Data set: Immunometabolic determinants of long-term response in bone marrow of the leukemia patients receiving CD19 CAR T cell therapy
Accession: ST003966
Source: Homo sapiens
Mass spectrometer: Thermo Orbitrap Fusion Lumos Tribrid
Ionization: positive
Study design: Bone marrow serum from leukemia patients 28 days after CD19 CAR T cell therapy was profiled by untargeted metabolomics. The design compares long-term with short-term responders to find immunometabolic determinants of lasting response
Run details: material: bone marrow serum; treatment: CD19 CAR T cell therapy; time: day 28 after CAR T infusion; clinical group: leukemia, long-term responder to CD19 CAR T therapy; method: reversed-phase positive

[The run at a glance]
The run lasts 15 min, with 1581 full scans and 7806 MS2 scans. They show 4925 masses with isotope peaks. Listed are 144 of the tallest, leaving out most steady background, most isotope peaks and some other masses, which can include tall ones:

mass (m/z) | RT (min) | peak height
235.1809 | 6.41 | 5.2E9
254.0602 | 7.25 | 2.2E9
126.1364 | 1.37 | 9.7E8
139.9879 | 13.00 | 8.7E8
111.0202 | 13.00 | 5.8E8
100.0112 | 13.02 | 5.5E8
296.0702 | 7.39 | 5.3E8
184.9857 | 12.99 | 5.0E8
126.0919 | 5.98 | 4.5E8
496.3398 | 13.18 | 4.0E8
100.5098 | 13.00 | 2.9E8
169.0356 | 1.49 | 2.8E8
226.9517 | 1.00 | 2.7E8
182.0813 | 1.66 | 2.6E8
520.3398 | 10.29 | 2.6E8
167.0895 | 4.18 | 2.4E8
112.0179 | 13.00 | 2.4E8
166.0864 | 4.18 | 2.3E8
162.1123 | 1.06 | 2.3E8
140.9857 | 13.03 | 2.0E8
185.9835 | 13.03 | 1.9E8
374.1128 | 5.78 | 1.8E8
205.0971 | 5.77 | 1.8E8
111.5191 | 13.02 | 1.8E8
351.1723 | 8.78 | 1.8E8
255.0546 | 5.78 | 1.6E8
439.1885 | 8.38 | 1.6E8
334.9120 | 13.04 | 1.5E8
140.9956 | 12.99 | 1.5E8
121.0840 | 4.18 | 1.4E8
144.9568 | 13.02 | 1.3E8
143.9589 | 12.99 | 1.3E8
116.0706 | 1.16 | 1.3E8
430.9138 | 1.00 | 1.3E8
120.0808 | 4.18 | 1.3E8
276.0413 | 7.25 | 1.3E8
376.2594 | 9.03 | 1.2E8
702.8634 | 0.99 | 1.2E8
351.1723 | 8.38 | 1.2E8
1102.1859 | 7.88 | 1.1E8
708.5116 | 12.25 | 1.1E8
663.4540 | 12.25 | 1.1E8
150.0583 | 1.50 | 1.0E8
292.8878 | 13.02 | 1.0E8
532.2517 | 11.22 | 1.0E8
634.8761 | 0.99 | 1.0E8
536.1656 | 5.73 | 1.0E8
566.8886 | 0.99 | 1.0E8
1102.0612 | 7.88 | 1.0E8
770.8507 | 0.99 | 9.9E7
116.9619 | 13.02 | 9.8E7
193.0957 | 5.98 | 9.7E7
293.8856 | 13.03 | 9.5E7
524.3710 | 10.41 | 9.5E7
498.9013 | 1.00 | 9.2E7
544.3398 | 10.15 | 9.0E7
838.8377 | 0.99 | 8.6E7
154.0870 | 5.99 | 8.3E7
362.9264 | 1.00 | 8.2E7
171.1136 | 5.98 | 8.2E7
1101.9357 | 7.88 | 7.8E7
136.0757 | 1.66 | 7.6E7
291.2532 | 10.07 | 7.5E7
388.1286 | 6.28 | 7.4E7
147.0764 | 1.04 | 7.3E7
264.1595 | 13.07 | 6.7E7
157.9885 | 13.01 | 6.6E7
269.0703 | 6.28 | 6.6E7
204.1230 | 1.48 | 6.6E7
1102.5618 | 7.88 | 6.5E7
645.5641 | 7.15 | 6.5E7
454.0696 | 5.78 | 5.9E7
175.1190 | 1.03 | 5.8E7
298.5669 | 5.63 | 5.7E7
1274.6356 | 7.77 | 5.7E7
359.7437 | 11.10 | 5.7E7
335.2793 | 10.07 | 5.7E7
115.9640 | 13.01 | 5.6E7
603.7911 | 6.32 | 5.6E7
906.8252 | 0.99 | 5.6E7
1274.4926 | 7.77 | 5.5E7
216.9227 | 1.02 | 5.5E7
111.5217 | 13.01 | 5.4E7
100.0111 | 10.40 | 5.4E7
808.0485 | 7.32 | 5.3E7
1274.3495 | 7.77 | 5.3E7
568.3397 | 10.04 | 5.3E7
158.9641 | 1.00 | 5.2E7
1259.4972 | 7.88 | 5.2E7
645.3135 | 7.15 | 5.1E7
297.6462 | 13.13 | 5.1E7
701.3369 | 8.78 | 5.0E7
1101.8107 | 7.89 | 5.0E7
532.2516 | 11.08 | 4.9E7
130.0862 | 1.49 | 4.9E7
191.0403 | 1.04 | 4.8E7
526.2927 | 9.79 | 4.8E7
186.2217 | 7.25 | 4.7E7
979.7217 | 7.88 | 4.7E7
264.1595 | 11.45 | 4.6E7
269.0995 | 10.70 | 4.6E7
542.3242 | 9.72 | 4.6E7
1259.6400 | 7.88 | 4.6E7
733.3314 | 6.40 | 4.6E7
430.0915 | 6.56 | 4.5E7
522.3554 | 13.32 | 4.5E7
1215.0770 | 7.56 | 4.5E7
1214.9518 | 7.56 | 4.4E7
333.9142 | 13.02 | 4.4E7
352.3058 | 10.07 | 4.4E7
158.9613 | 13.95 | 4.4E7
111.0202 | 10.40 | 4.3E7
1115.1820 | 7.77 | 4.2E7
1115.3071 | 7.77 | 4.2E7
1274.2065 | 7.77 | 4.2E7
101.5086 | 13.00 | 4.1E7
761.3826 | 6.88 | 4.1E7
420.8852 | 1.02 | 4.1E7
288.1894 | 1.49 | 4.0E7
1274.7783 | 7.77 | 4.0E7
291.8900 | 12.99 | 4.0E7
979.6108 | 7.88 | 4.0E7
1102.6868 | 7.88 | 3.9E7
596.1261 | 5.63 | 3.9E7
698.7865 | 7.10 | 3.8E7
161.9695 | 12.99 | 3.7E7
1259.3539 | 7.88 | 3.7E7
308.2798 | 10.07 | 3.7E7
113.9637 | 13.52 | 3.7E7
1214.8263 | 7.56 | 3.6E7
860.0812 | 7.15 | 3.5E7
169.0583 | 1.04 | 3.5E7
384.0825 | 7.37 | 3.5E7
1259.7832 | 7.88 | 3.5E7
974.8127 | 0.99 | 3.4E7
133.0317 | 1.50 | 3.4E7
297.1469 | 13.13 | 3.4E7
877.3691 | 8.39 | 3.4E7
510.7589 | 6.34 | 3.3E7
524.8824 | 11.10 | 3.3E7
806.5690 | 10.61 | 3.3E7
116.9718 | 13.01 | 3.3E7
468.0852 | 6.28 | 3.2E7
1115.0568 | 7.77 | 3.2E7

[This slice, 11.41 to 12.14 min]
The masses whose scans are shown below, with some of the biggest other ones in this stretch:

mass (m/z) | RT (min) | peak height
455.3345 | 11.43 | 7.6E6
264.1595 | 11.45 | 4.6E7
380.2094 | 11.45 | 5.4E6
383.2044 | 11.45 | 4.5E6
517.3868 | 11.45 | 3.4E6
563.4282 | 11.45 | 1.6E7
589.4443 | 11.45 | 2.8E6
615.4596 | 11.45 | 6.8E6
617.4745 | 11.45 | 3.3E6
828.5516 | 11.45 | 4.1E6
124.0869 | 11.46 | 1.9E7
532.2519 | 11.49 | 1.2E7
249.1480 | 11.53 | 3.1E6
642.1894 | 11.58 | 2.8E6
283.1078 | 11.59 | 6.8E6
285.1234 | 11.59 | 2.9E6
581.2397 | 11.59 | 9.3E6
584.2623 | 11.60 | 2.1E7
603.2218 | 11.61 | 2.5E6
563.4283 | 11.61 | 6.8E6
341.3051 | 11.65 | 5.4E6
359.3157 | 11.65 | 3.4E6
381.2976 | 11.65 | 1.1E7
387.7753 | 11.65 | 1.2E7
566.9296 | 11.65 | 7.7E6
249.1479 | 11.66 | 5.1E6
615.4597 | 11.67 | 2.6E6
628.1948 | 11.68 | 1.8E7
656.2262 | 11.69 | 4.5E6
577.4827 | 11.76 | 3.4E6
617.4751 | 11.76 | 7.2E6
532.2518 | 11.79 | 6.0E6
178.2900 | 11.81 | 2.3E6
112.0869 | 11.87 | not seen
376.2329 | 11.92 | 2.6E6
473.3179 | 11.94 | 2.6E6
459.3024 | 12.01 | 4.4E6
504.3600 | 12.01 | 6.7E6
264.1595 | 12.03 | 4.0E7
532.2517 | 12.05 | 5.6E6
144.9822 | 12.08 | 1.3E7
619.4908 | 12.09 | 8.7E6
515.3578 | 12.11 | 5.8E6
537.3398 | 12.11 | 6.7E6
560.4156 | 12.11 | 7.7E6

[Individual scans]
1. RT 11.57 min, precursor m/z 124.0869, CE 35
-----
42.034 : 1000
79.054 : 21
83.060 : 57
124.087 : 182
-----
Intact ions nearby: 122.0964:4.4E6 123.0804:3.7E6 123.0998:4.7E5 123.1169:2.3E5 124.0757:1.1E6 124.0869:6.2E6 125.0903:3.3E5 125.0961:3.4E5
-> Ion C6H10N3+, likely [M+H]+ of C6H9N3; structure open.
Peak assignments: 42.034: C2H4N+ (C4H6N2 lost); 83.060: C4H7N2+ (C2H3N lost); 124.087: precursor
Possible structures for C6H9N3 [M+H]+ (probability): 27% 3,3'-Iminobispropanenitrile, N#CCCNCCC#N; 5% 2-amino-4,6-dimethylpyrimidine, Cc1cc(C)nc(N)n1; 68% not listed

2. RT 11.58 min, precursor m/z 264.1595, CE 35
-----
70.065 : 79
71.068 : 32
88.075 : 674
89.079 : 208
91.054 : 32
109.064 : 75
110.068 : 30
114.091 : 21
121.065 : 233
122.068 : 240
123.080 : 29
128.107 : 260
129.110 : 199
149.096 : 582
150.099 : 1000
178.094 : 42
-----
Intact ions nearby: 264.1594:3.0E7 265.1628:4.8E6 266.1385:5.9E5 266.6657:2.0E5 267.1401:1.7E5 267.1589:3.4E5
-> Ion C15H22NO3+, likely [M+H]+ of C15H21NO3; structure open.
Peak assignments: 70.065: C4H8N+; 88.075: C4H10NO+; 109.064: C7H9O+; 121.065: C8H9O+; 128.107: C7H14NO+; 149.096: C10H13O+
Possible structures for C15H21NO3 [M+H]+ (probability): 27% 1-(4-methoxyphenyl)-2-methyl-2-morpholin-4-ylpropan-1-one, COc1ccc(C(=O)C(C)(C)N2CCOCC2)cc1; 5% 1-(3-methoxyphenyl)-2-methyl-2-morpholin-4-ylpropan-1-one, COc1cccc(C(=O)C(C)(C)N2CCOCC2)c1; 4% 2-(4-methoxyphenyl)-2-methyl-1-morpholin-4-ylpropan-1-one, COc1ccc(C(C)(C)C(=O)N2CCOCC2)cc1; 64% not listed

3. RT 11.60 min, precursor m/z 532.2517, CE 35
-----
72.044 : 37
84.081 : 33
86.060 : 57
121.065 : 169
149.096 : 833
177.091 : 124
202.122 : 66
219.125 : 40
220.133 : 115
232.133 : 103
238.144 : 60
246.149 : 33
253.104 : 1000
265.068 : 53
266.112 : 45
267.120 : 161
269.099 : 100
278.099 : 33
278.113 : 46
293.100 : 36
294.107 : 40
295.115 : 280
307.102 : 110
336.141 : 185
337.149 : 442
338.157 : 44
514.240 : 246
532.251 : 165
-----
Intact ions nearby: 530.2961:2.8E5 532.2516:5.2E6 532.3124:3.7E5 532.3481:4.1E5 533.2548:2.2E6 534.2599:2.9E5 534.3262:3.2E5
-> Neutral losses: H2O to 514.240. Candidate ion formulas, none certain: C26H39NNaO9+ 0.87. The first would be C26H39NO9 as [M+Na]+. If C26H39NNaO9+: fragments: 514.240 C26H37NNaO8+, 338.157 C15H25NNaO6+, 337.149 C14H25O9+, 336.141 C15H23NNaO6+, 307.102 C12H19O9+, 295.115 C13H20NaO6+, 269.099 C11H18NaO6+, 267.120 C12H20NaO5+, 265.068 C11H14NaO6+, 253.104 C11H18NaO5+, 238.144 C13H20NO3+, 232.133 C14H18NO2+, 220.133 C13H18NO2+, 202.122 C13H16NO+, 177.091 C11H13O2+, 149.096 C10H13O+, 121.065 C8H9O+, 86.060 C4H8NO+. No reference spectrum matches.

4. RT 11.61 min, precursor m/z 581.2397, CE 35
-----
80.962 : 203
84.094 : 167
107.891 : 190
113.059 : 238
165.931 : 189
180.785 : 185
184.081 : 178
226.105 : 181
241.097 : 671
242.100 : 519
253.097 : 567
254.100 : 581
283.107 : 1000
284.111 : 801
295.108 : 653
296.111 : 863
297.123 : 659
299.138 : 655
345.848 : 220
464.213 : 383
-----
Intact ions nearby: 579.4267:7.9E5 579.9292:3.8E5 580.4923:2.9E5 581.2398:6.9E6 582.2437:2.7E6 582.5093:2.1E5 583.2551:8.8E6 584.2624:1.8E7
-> Ion formula probably C33H33N4O6+. A better scan would help confirm this.
Peak assignments: 113.059: C6H9O2+; 184.081: C5H14NO6+; 226.105: C9H14N4O3+•; 241.097: C14H13N2O2+; 242.100: C9H14N4O4+•; 253.097: C15H13N2O2+; 254.100: C10H14N4O4+•; 283.107: C16H15N2O3+; 296.111: C12H16N4O5+•; 297.123: C17H17N2O3+; 299.138: C17H19N2O3+

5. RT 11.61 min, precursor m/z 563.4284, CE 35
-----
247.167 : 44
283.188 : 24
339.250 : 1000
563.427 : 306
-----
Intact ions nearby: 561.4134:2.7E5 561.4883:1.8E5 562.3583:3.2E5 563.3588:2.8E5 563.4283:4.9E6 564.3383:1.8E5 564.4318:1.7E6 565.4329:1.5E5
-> Ion formula probably C32H60NaO6+.
Peak assignments: 247.167: C14H24NaO2+; 339.250: C18H36NaO4+; 563.427: precursor

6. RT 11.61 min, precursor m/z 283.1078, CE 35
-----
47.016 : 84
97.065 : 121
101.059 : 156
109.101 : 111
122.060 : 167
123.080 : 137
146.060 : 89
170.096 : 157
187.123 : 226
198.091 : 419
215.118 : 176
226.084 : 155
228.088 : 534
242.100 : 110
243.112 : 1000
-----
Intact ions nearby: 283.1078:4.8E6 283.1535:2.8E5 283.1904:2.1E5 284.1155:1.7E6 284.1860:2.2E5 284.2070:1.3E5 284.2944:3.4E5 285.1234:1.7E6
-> Appears at about the same time as scan 4, which has this ion among its fragments, so it may be a piece formed before the scan. From this scan alone: The ion is C16H15N2O3+. A better scan would help confirm this.
Peak assignments: 97.065: C6H9O+; 101.059: C5H9O2+; 122.060: C7H8NO+; 123.080: C8H11O+; 146.060: C9H8NO+; 170.096: C12H12N+; 198.091: C13H12NO+ (C3H3NO2 lost); 228.088: C13H12N2O2+•

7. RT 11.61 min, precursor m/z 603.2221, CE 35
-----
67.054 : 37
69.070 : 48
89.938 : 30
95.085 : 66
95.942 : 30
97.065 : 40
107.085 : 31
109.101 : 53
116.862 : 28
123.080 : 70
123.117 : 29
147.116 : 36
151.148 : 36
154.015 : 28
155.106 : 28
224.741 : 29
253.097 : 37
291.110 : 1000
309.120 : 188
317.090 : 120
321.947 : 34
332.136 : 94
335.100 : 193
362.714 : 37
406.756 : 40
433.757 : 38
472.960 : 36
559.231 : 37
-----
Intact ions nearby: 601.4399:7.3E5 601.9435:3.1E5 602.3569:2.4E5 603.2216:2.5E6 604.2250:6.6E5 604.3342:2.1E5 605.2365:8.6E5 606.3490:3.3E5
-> Ion formula probably C33H32N4NaO6+. This ion alone may not settle the call.
Peak assignments: 69.070: C5H9+; 95.085: C7H11+; 97.065: C6H9O+; 109.101: C8H13+; 123.080: C8H11O+; 291.110: C16H16N2NaO2+; 309.120: C16H18N2NaO3+; 317.090: C17H14N2NaO3+; 332.136: C18H19N3NaO2+

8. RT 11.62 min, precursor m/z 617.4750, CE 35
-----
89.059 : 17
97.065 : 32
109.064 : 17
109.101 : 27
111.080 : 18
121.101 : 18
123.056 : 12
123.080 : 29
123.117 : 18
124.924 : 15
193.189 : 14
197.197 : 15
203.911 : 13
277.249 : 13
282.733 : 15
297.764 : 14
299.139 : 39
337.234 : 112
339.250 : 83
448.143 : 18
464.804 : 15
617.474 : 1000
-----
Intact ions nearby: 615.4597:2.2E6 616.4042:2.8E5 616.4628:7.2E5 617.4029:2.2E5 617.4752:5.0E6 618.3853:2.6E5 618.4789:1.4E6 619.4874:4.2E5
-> Ion C36H66NaO6+, likely [M+Na]+ of C36H66O6; structure open. This ion alone may not settle the call.
Peak assignments: 97.065: C6H9O+; 109.064: C7H9O+; 109.101: C8H13+; 111.080: C7H11O+; 121.101: C9H13+; 123.080: C8H11O+; 123.117: C9H15+; 277.249: C17H34NaO+; 337.234: C18H34NaO4+; 339.250: C18H36NaO4+; 617.474: precursor

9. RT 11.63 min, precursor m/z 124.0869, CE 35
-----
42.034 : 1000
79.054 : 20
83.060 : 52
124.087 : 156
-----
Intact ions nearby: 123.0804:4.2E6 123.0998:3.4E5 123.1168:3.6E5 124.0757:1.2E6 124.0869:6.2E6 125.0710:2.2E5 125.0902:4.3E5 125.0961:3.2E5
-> Ion C6H10N3+, likely [M+H]+ of C6H9N3; structure open.
Peak assignments: 42.034: C2H4N+ (C4H6N2 lost); 83.060: C4H7N2+ (C2H3N lost); 124.087: precursor
Possible structures for C6H9N3 [M+H]+ (probability): 38% 3,3'-Iminobispropanenitrile, N#CCCNCCC#N; 62% not listed

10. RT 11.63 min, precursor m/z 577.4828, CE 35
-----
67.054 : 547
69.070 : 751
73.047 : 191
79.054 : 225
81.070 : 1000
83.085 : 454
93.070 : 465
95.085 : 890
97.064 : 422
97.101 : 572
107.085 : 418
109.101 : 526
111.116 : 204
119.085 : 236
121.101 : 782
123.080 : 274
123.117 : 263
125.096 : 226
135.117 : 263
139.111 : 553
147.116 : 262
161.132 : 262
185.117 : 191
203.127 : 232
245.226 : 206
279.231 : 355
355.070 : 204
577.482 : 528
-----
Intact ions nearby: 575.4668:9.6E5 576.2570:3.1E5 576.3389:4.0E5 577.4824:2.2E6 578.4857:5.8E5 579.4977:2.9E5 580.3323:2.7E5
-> A weak lead: FA 36:3;O4, C36H66O6, [M+H-H2O]+.
Peak assignments: 67.054: C5H7+; 69.070: C5H9+; 79.054: C6H7+; 81.070: C6H9+; 83.085: C6H11+; 93.070: C7H9+; 95.085: C7H11+; 97.064: C6H9O+; 97.101: C7H13+; 107.085: C8H11+; 109.101: C8H13+; 111.116: C8H15+; 119.085: C9H11+; 121.101: C9H13+; 123.080: C8H11O+; 123.117: C9H15+; 125.096: C8H13O+; 135.117: C10H15+; 139.111: C9H15O+; 147.116: C11H15+; 161.132: C12H17+; 185.117: C10H17O3+; 203.127: C10H19O4+; 245.226: C18H29+; 279.231: C18H31O2+; 577.482: precursor

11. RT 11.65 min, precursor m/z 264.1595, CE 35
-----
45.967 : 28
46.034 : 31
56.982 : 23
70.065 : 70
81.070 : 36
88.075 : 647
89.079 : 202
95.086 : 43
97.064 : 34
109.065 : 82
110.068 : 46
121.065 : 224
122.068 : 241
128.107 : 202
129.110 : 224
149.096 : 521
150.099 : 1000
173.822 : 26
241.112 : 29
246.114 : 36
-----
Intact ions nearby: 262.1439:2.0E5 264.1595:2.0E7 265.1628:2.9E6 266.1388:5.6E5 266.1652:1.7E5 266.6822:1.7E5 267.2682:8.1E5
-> Ion C15H22NO3+, likely [M+H]+ of C15H21NO3; structure open. Much of the strong signal is not assigned to this ion.

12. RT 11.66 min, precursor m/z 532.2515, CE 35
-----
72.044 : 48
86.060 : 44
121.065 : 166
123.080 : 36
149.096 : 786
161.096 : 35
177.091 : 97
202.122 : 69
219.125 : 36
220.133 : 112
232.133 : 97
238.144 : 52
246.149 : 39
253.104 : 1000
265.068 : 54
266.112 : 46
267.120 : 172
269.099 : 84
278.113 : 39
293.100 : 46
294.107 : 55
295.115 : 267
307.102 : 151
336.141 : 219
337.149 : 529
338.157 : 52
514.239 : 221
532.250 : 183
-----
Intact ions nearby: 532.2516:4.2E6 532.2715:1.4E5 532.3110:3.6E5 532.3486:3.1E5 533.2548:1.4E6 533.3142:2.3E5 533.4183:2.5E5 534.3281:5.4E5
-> Neutral losses: H2O to 514.239. Candidate ion formulas, none certain: C26H39NNaO9+ 0.83. The first would be C26H39NO9 as [M+Na]+. If C26H39NNaO9+: peaks explained: 514.239 C26H37NNaO8+, 338.157 C15H25NNaO6+, 337.149 C14H25O9+, 336.141 C15H23NNaO6+, 307.102 C12H19O9+, 295.115 C13H20NaO6+, 293.100 C13H18NaO6+, 269.099 C11H18NaO6+, 267.120 C12H20NaO5+, 265.068 C11H14NaO6+, 253.104 C11H18NaO5+, 238.144 C13H20NO3+, 232.133 C14H18NO2+, 220.133 C13H18NO2+, 202.122 C13H16NO+, 177.091 C11H13O2+, 149.096 C10H13O+, 121.065 C8H9O+, 86.060 C4H8NO+, 72.044 C3H6NO+. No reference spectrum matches.

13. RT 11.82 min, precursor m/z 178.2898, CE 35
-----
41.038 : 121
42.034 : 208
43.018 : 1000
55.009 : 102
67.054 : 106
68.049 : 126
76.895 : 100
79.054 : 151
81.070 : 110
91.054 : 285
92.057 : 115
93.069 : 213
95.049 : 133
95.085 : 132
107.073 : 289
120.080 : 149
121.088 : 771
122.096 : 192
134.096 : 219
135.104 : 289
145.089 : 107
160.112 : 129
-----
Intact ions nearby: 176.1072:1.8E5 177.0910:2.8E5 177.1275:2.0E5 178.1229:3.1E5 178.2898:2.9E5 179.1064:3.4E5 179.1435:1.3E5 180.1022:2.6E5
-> Formula: undetermined. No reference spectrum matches. The spectrum may be mixed.

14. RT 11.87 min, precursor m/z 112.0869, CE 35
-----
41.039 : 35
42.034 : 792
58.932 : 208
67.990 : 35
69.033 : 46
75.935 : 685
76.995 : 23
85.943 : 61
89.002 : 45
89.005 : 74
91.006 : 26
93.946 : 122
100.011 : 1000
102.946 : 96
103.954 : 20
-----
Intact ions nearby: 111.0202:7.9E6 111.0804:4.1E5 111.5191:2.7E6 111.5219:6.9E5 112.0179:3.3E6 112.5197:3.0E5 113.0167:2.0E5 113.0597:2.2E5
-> Ion formula probably C5H10N3+. This spectrum alone may not be enough to confirm it. Much of the strong signal is not assigned to this ion.

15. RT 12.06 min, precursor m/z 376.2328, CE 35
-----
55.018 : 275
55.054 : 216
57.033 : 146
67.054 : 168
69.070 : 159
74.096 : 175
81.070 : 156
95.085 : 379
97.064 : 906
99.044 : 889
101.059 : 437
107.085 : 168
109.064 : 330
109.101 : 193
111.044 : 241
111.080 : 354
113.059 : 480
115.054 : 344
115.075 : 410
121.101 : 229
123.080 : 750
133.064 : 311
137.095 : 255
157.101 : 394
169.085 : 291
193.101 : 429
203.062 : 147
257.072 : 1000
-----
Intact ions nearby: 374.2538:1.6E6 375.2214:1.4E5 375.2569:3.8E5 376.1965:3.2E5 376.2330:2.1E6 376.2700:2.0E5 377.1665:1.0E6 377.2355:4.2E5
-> Ion C18H34NO7+, likely [M+NH4]+ of C18H30O7; structure open.
Peak assignments: 55.018: C3H3O+; 55.054: C4H7+; 57.033: C3H5O+; 67.054: C5H7+; 69.070: C5H9+; 81.070: C6H9+; 95.085: C7H11+; 97.064: C6H9O+; 99.044: C5H7O2+; 101.059: C5H9O2+; 107.085: C8H11+; 109.064: C7H9O+; 109.101: C8H13+; 111.044: C6H7O2+; 111.080: C7H11O+; 113.059: C6H9O2+; 115.054: C9H7+; 115.075: C6H11O2+; 121.101: C9H13+; 123.080: C8H11O+; 133.064: C9H9O+; 137.095: C9H13O+; 157.101: C12H13+; 169.085: C9H13O3+; 193.101: C15H13+

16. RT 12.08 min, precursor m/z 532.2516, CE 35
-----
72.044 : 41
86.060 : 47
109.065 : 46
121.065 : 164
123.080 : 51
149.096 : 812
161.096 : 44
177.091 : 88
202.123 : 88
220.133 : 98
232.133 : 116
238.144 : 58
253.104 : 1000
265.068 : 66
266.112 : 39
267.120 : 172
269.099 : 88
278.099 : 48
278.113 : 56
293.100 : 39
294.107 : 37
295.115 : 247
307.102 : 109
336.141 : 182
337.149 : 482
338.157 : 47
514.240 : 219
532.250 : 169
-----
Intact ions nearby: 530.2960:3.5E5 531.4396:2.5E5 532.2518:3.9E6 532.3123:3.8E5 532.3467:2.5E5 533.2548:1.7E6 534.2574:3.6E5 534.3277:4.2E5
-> Neutral losses: H2O to 514.240. Candidate ion formulas, none certain: C26H39NNaO9+ 0.79. The first would be C26H39NO9 as [M+Na]+. If C26H39NNaO9+: assigned product ions: 514.240 C26H37NNaO8+, 338.157 C15H25NNaO6+, 337.149 C14H25O9+, 336.141 C15H23NNaO6+, 307.102 C12H19O9+, 295.115 C13H20NaO6+, 278.099 C12H17NNaO5+, 269.099 C11H18NaO6+, 267.120 C12H20NaO5+, 265.068 C11H14NaO6+, 253.104 C11H18NaO5+, 238.144 C13H20NO3+, 232.133 C14H18NO2+, 220.133 C13H18NO2+, 202.123 C13H16NO+, 177.091 C11H13O2+, 161.096 C11H13O+, 149.096 C10H13O+, 123.080 C8H11O+, 121.065 C8H9O+, 109.065 C7H9O+, 86.060 C4H8NO+, 72.044 C3H6NO+. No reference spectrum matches.

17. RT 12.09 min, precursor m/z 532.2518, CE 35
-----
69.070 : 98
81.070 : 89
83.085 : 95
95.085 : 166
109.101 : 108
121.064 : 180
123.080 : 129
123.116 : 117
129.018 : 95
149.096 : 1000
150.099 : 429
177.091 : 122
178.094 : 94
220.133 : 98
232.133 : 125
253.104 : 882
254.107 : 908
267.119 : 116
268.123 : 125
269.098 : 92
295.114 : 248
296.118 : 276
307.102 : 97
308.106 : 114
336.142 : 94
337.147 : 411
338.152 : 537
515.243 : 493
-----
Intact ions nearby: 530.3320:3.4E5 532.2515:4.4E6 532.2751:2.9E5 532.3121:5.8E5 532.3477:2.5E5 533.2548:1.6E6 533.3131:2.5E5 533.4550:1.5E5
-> Formula: undetermined. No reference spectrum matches.

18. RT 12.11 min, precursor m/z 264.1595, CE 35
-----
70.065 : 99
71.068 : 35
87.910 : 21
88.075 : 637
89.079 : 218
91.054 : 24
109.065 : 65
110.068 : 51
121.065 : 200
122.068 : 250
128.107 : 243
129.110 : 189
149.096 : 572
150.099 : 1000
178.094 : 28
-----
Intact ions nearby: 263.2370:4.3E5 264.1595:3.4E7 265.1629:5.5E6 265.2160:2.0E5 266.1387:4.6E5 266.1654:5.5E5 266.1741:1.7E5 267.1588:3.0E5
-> Ion C15H22NO3+, likely [M+H]+ of C15H21NO3; structure open. Much of the strong signal is not assigned to this ion.

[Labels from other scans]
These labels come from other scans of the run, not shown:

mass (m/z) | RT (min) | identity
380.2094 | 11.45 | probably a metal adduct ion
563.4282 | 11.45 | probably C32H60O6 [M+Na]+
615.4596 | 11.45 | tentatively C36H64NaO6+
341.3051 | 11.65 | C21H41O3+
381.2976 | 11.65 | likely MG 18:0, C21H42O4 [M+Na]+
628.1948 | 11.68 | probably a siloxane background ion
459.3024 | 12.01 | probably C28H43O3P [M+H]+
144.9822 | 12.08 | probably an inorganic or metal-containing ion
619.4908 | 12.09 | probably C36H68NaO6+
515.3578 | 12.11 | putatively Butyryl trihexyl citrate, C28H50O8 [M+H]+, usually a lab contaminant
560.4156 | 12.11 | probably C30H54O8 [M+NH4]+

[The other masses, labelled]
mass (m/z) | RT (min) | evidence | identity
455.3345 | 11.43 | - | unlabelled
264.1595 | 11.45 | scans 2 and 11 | probably C15H21NO3 [M+H]+
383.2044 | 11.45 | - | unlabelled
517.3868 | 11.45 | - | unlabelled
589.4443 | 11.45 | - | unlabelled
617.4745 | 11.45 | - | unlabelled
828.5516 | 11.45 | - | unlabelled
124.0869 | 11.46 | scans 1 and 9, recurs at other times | probably C6H9N3 [M+H]+ (perhaps background, or a peak's tail)
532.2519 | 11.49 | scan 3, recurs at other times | unlabelled (perhaps background, or a peak's tail)
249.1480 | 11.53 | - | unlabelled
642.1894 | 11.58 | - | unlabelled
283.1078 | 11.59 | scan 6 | probably C16H15N2O3+
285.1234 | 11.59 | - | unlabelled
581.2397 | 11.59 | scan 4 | tentatively C33H33N4O6+
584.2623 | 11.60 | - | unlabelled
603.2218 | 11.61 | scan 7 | tentatively C33H32N4NaO6+
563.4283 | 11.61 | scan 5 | tentatively C32H60NaO6+
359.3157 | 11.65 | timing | probably [M+H]+ of the molecule that gives 381.2976 (likely MG 18:0)
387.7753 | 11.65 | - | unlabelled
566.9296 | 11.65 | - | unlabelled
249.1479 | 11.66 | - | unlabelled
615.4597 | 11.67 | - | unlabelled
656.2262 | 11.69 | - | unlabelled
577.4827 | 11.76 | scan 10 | tentatively FA 36:3;O4, C36H66O6 [M+H-H2O]+
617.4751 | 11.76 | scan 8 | probably C36H66O6 [M+Na]+
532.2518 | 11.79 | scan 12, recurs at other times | unlabelled (perhaps background, or a peak's tail)
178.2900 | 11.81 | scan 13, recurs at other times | unlabelled (perhaps background, or a peak's tail)
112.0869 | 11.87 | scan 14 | tentatively C5H10N3+ (the spectrum may be mixed) (not in the survey scan, so doubtful)
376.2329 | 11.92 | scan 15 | probably C18H30O7 [M+NH4]+
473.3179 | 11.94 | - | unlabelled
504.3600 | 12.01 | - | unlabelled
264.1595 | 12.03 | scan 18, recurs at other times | probably C15H21NO3 [M+H]+ (the spectrum may be mixed) (perhaps background, or a peak's tail)
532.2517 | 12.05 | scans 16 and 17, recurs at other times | unlabelled (perhaps background, or a peak's tail)
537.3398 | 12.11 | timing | probably [M+Na]+ of the molecule that gives 515.3578 (putatively Butyryl trihexyl citrate), usually a lab contaminant

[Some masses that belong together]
- At 11.65 min, 2 masses probably come from one molecule, likely MG 18:0 (C21H42O4): 381.2976 [M+Na]+ and 359.3157 [M+H]+.
- At 12.11 min, 2 masses probably come from one molecule, putatively Butyryl trihexyl citrate (C28H50O8), usually a lab contaminant: 515.3578 [M+H]+ and 537.3398 [M+Na]+.